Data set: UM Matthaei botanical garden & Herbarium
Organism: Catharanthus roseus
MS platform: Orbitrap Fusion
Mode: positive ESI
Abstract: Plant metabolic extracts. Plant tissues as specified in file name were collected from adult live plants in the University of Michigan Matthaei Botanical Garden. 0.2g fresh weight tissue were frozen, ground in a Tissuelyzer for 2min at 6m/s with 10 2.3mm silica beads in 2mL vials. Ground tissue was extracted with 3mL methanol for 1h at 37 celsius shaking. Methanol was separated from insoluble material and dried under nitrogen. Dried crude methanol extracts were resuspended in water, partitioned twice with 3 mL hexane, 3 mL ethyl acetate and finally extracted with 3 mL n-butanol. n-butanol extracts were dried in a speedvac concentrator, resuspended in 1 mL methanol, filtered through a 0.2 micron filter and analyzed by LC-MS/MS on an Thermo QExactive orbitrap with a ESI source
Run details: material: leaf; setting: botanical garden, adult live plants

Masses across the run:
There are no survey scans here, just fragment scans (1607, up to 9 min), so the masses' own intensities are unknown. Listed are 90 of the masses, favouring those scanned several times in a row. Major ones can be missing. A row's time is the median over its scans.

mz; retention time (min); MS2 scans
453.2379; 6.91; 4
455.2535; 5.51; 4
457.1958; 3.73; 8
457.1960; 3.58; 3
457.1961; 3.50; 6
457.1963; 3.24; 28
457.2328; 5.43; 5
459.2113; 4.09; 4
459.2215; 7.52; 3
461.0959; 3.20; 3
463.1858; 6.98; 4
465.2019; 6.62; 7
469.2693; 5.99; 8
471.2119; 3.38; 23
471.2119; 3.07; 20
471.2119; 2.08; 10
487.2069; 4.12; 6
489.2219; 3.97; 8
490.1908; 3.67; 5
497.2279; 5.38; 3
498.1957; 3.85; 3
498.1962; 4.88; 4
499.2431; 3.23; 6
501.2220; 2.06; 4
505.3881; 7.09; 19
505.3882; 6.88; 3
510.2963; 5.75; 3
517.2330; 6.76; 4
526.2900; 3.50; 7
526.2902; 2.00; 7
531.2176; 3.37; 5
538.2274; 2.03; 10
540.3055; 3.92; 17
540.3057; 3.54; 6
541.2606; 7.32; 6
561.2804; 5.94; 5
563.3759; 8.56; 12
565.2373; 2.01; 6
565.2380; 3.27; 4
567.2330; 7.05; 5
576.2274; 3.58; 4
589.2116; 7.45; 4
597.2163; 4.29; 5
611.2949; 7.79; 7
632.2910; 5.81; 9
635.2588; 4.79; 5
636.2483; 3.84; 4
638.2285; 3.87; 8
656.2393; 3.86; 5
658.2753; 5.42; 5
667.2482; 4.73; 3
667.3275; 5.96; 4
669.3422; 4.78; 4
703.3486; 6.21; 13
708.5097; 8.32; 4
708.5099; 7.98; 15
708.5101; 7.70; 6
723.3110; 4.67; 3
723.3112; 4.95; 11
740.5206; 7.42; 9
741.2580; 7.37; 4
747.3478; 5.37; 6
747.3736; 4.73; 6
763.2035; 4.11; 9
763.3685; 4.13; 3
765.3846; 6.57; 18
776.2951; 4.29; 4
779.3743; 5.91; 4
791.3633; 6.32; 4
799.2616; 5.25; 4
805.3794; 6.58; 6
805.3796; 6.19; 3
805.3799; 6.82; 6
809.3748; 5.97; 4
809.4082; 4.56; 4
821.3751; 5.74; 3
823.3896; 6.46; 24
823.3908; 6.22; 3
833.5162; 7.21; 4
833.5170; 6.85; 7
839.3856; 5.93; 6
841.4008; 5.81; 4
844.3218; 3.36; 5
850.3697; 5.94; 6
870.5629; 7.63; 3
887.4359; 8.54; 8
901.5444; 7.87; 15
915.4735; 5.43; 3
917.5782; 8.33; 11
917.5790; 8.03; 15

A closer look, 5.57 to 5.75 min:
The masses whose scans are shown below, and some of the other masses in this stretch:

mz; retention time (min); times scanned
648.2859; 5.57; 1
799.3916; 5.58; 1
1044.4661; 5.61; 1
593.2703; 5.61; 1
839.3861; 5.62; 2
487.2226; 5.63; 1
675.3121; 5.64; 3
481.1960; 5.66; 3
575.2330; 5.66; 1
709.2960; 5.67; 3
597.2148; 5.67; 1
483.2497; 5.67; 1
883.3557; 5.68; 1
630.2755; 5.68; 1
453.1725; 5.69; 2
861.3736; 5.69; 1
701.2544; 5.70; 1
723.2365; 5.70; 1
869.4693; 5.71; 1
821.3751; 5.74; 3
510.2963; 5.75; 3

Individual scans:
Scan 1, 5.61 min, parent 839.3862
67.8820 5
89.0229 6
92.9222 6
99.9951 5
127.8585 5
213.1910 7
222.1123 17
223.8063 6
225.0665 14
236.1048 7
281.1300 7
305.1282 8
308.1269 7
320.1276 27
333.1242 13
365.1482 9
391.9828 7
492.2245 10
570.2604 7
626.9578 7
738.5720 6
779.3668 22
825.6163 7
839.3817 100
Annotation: Precursor loses C2H4O2 to 779.3668. Low-mass fragments fit 89.0229 C3H5O3+.

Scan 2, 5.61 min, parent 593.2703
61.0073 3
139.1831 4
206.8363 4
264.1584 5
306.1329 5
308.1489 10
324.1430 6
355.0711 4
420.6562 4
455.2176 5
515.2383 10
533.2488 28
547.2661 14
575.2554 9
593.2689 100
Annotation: Precursor loses CH2O2 to 547.2661, C2H4O2 to 533.2488. Candidate ion formulas, none certain: C29H41N2O11+, score 0.71. If C29H41N2O11+: fragment formulas: 547.2661 C28H39N2O9+, 533.2488 C27H37N2O9+, 515.2383 C27H35N2O8+, 455.2176 C25H31N2O6+, 324.1430 C16H22NO6+, 308.1489 C16H22NO5+, 306.1329 C16H20NO5+, 264.1584 C15H22NO3+.

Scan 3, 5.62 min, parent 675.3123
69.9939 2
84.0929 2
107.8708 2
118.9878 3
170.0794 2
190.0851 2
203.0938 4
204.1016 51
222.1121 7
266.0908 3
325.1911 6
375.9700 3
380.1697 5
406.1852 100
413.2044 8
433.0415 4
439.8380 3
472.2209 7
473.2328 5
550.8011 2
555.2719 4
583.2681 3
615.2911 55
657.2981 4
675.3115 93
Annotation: Best ion formula, uncertain: C33H44N6NaO8+. Another ion of the same compound would help confirm this. Confidence 0.70.
Fragment ions: 675.3115: precursor; 657.2981: C33H42N6NaO7+; 615.2911: C31H40N6NaO6+; 433.0415: C18H10N4NaO8+; 325.1911: C20H25N2O2+; 222.1121: C12H16NO3+; 204.1016: C12H14NO2+; 203.0938: C10H11N4O+

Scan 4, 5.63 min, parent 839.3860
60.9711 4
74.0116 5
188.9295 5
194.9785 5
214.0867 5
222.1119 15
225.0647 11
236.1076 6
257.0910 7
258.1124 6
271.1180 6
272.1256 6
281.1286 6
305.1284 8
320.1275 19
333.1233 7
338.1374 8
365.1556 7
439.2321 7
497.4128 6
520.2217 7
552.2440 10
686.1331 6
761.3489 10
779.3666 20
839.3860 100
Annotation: Likely formula C46H54N4O11 ([M+H]+, ion C46H55N4O11+). Confidence 0.76.
Fragment ions: 839.3860: precursor; 779.3666: C44H51N4O9+; 761.3489: C41H51N3O11+•; 552.2440: C27H38NO11+; 520.2217: C32H30N3O4+; 439.2321: C23H35O8+; 333.1233: C20H17N2O3+; 320.1275: C20H18NO3+; 305.1284: C19H17N2O2+; 281.1286: C17H17N2O2+; 258.1124: C15H16NO3+; 257.0910: C14H13N2O3+; 236.1076: C16H14NO+; 222.1119: C12H16NO3+; 214.0867: C13H12NO2+

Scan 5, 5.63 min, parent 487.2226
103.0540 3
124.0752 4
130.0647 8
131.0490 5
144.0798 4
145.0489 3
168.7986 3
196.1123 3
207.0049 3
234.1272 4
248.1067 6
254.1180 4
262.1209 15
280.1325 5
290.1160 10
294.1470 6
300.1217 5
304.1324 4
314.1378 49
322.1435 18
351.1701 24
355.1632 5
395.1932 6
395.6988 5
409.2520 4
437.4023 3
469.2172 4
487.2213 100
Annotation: Composition C29H31N2O5+; not identified further. Confidence 0.94.
Fragment ions: 487.2213: precursor; 351.1701: C21H23N2O3+; 322.1435: C20H20NO3+; 314.1378: C18H20NO4+; 304.1324: C20H18NO2+; 294.1470: C16H22O5+•; 290.1160: C16H18O5+•; 280.1325: C18H18NO2+; 262.1209: C15H18O4+•; 254.1180: C16H16NO2+; 248.1067: C17H14NO+; 234.1272: C17H16N+; 196.1123: C14H14N+; 145.0489: C6H9O4+; 131.0490: C9H7O+; 130.0647: C9H8N+; 124.0752: C7H10NO+; 103.0540: C8H7+

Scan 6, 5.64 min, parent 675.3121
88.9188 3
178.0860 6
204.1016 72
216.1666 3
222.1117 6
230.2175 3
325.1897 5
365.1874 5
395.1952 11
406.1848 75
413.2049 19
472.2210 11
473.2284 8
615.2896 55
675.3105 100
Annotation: Best ion formula, uncertain: C33H44N6NaO8+. Another ion of the same compound would help confirm this. Confidence 0.69.
Fragment ions: 675.3105: precursor; 615.2896: C31H40N6NaO6+; 204.1016: C12H14NO2+; 178.0860: C10H12NO2+

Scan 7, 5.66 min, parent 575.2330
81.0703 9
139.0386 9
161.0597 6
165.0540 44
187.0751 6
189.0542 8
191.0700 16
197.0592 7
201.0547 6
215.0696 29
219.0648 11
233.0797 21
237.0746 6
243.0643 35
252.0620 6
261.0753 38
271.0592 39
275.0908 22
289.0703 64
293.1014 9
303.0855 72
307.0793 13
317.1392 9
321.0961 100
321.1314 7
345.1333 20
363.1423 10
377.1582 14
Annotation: Likely formula C26H38O14 ([M+H]+, ion C26H39O14+). Confidence 0.92.
Fragment ions: 377.1582: C20H25O7+; 363.1423: C19H23O7+; 321.0961: C16H17O7+; 317.1392: C18H21O5+; 303.0855: C16H15O6+; 293.1014: C15H17O6+; 289.0703: C15H13O6+; 275.0908: C15H15O5+; 271.0592: C15H11O5+; 261.0753: C14H13O5+; 243.0643: C14H11O4+; 219.0648: C12H11O4+; 215.0696: C13H11O3+; 201.0547: C12H9O3+; 197.0592: C13H9O2+; 191.0700: C11H11O3+; 189.0542: C11H9O3+; 187.0751: C12H11O2+; 165.0540: C9H9O3+; 161.0597: C10H9O2+; 139.0386: C7H7O3+; 81.0703: C6H9+

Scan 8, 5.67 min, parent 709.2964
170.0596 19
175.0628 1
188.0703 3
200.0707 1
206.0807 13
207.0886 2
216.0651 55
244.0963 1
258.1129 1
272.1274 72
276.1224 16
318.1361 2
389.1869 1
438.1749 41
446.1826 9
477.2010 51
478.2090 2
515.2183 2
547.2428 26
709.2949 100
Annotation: Precursor loses C6H10O5 to 547.2428. Candidate ion formulas, none certain: C37H45N2O12+, score 0.08.

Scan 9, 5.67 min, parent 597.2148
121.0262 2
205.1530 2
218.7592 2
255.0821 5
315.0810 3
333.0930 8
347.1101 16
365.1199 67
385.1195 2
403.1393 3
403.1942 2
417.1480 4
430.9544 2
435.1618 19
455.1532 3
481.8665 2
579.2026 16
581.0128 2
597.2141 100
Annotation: Elutes with scan 7, and the two masses fit one molecule, C26H38O14, as [M+H]+ there and [M+Na]+ here. That would make the ion C26H38NaO14+.
Fragment ions: 597.2141: precursor; 579.2026: C26H36NaO13+; 435.1618: C20H28NaO9+; 365.1199: C16H22NaO8+; 347.1101: C16H20NaO7+

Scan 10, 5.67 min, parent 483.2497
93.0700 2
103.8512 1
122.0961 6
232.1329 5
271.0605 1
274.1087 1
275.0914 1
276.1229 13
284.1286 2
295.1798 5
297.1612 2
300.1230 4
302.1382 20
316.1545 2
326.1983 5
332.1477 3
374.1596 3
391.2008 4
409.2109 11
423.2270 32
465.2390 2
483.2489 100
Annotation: Level 3: related to the [M+H-H2O]+ ion of Vindoline, CCC12C=CCN3CCC4(c5ccc(OC)cc5N(C)C4C(O)(C(=O)OC)C1OC(C)=O)C32, with +C2H4O (+44.0262 Da). That gives C27H35N2O6+. The link is tentative.
Fragment ions: 483.2489: precursor; 423.2270: C25H31N2O4+; 409.2109: C24H29N2O4+; 391.2008: C24H27N2O3+; 374.1596: C20H24NO6+; 326.1983: C20H26N2O2+•; 316.1545: C18H22NO4+; 302.1382: C17H20NO4+; 300.1230: C17H18NO4+; 297.1612: C18H21N2O2+; 295.1798: C19H23N2O+; 284.1286: C17H18NO3+; 276.1229: C15H18NO4+; 274.1087: C15H16NO4+; 232.1329: C14H18NO2+; 122.0961: C8H12N+; 93.0700: C7H9+

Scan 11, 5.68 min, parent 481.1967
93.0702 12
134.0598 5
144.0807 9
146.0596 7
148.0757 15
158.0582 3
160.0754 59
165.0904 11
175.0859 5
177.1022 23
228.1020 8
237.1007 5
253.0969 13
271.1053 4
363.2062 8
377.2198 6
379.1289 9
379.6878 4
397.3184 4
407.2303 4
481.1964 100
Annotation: Low-mass fragments fit 144.0807 C10H10N+, 93.0702 C7H9+. Candidate ion formulas, none certain: C26H29N2O7+, score 0.48.

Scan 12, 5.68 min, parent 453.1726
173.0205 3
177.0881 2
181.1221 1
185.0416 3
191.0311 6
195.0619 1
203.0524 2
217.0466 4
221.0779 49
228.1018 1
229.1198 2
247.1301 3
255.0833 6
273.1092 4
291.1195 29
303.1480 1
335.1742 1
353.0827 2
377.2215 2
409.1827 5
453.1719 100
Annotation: Likely formula C20H30O10 ([M+Na]+, ion C20H30NaO10+). Confidence 0.98.
Fragment ions: 453.1719: precursor; 409.1827: C19H30NaO8+; 291.1195: C14H20NaO5+; 273.1092: C14H18NaO4+; 255.0833: C10H16NaO6+; 247.1301: C13H20NaO3+; 221.0779: C10H14NaO4+; 217.0466: C10H10NaO4+; 191.0311: C8H8NaO4+; 185.0416: C6H10NaO5+; 177.0881: C9H14NaO2+; 173.0205: C8H6NaO3+
Chance of each structure for C20H30O10 [M+Na]+: C=CC1C(OC2OC(CO)C(O)C(O)C2O)OC=C2C(=O)OC(OCCCC)CC21 18%; C=CC1C(OC2OC(CO)C(O)C(O)C2O)OC=C(C(=O)OCCCC)C1CC=O 10%; not listed 72%

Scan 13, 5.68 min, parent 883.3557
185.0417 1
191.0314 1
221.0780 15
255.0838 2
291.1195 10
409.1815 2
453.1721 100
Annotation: Elutes with scan 12, and the two masses fit one molecule, C20H30O10, as [M+Na]+ there and [2M+Na]+ here. So this ion is probably C40H60NaO20+.
Fragment ions: 291.1195: C14H20NaO5+; 221.0780: C10H14NaO4+

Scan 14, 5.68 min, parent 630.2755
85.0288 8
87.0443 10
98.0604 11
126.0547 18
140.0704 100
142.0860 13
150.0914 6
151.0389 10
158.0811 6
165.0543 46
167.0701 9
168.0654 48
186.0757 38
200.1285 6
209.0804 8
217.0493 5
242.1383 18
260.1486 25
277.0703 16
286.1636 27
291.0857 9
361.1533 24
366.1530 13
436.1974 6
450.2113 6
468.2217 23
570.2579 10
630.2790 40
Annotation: Best ion formula, uncertain: C29H44NO14+. Confidence 0.58.
Fragment ions: 630.2790: precursor; 570.2579: C27H40NO12+; 468.2217: C23H34NO9+; 450.2113: C23H32NO8+; 436.1974: C22H30NO8+; 361.1533: C19H23NO6+•; 291.0857: C15H15O6+; 277.0703: C14H13O6+; 260.1486: C12H22NO5+; 242.1383: C12H20NO4+; 217.0493: C12H9O4+; 209.0804: C11H13O4+; 200.1285: C10H18NO3+; 186.0757: C8H12NO4+; 168.0654: C8H10NO3+; 167.0701: C9H11O3+; 165.0543: C9H9O3+; 158.0811: C7H12NO3+; 151.0389: C8H7O3+; 150.0914: C9H12NO+; 142.0860: C7H12NO2+; 140.0704: C7H10NO2+; 126.0547: C6H8NO2+; 98.0604: C5H8NO+; 87.0443: C4H7O2+; 85.0288: C4H5O2+

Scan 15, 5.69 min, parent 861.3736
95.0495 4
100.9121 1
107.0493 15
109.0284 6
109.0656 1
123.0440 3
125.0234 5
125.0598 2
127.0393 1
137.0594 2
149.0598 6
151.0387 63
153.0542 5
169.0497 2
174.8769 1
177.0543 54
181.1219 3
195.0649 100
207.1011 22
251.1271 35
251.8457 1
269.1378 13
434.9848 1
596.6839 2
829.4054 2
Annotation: Composition C40H61O20+; not identified further. Another ion of the same compound would help confirm this. Confidence 0.97.
Fragment ions: 269.1378: C14H21O5+; 251.1271: C14H19O4+; 207.1011: C12H15O3+; 195.0649: C10H11O4+; 177.0543: C10H9O3+; 153.0542: C8H9O3+; 151.0387: C8H7O3+; 149.0598: C9H9O2+; 125.0234: C6H5O3+; 109.0284: C6H5O2+; 107.0493: C7H7O+

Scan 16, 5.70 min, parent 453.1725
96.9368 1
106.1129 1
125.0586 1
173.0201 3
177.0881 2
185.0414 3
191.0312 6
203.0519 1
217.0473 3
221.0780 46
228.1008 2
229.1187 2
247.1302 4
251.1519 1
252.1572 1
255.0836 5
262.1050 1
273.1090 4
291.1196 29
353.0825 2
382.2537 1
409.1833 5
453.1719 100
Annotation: Likely formula C20H30O10 ([M+Na]+, ion C20H30NaO10+). Confidence 0.98.
Fragment ions: 453.1719: precursor; 409.1833: C19H30NaO8+; 291.1196: C14H20NaO5+; 273.1090: C14H18NaO4+; 255.0836: C10H16NaO6+; 247.1302: C13H20NaO3+; 221.0780: C10H14NaO4+; 217.0473: C10H10NaO4+; 191.0312: C8H8NaO4+; 185.0414: C6H10NaO5+; 173.0201: C8H6NaO3+
Chance of each structure for C20H30O10 [M+Na]+: C=CC1C(OC2OC(CO)C(O)C(O)C2O)OC=C2C(=O)OC(OCCCC)CC21 18%; C=CC1C(OC2OC(CO)C(O)C(O)C2O)OC=C(C(=O)OCCCC)C1CC=O 10%; not listed 72%

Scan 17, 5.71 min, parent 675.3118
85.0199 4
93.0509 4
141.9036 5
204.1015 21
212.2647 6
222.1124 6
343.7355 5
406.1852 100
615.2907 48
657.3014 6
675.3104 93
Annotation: Best ion formula, uncertain: C33H44N6NaO8+. Another ion of the same compound would help confirm this. Confidence 0.84.
Fragment ions: 675.3104: precursor; 657.3014: C33H42N6NaO7+; 615.2907: C31H40N6NaO6+; 222.1124: C12H16NO3+; 204.1015: C12H14NO2+

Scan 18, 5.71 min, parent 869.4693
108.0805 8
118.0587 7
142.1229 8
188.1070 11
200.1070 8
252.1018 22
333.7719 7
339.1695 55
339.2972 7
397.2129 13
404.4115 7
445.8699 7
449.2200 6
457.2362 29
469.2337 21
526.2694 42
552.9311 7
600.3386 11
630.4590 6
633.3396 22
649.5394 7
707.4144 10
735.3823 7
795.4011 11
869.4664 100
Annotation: Precursor loses C6H10O5 to 707.4144. Low-mass fragments fit 142.1229 C8H16NO+, 108.0805 C7H10N+.

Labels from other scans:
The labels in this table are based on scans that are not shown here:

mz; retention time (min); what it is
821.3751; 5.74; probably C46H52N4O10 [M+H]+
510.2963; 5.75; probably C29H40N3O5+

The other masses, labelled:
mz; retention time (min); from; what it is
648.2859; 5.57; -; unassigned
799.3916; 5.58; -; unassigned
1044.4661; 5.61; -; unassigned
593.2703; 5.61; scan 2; unassigned
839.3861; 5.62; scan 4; probably C46H54N4O11 [M+H]+
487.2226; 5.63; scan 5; C29H31N2O5+
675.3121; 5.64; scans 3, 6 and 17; tentatively C33H44N6NaO8+
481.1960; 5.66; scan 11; unassigned
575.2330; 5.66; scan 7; probably C26H38O14 [M+H]+
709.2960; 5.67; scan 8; unassigned
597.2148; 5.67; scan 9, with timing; probably [M+Na]+ of the molecule that gives 575.2330 (C26H38O14)
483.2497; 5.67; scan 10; C27H35N2O6+
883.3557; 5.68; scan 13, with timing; probably [2M+Na]+ of the molecule that gives 453.1725 (C20H30O10)
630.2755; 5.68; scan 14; tentatively C29H44NO14+
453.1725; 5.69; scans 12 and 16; probably C20H30O10 [M+Na]+
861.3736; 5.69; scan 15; probably C40H61O20+
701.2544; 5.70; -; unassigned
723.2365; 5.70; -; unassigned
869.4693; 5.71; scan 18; unassigned

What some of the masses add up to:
- At 5.66 min, 2 masses probably come from one molecule, C26H38O14: 575.2330 [M+H]+ and 597.2148 [M+Na]+.
- At 5.69 min, 2 masses probably come from one molecule, C20H30O10: 453.1725 [M+Na]+ and 883.3557 [2M+Na]+.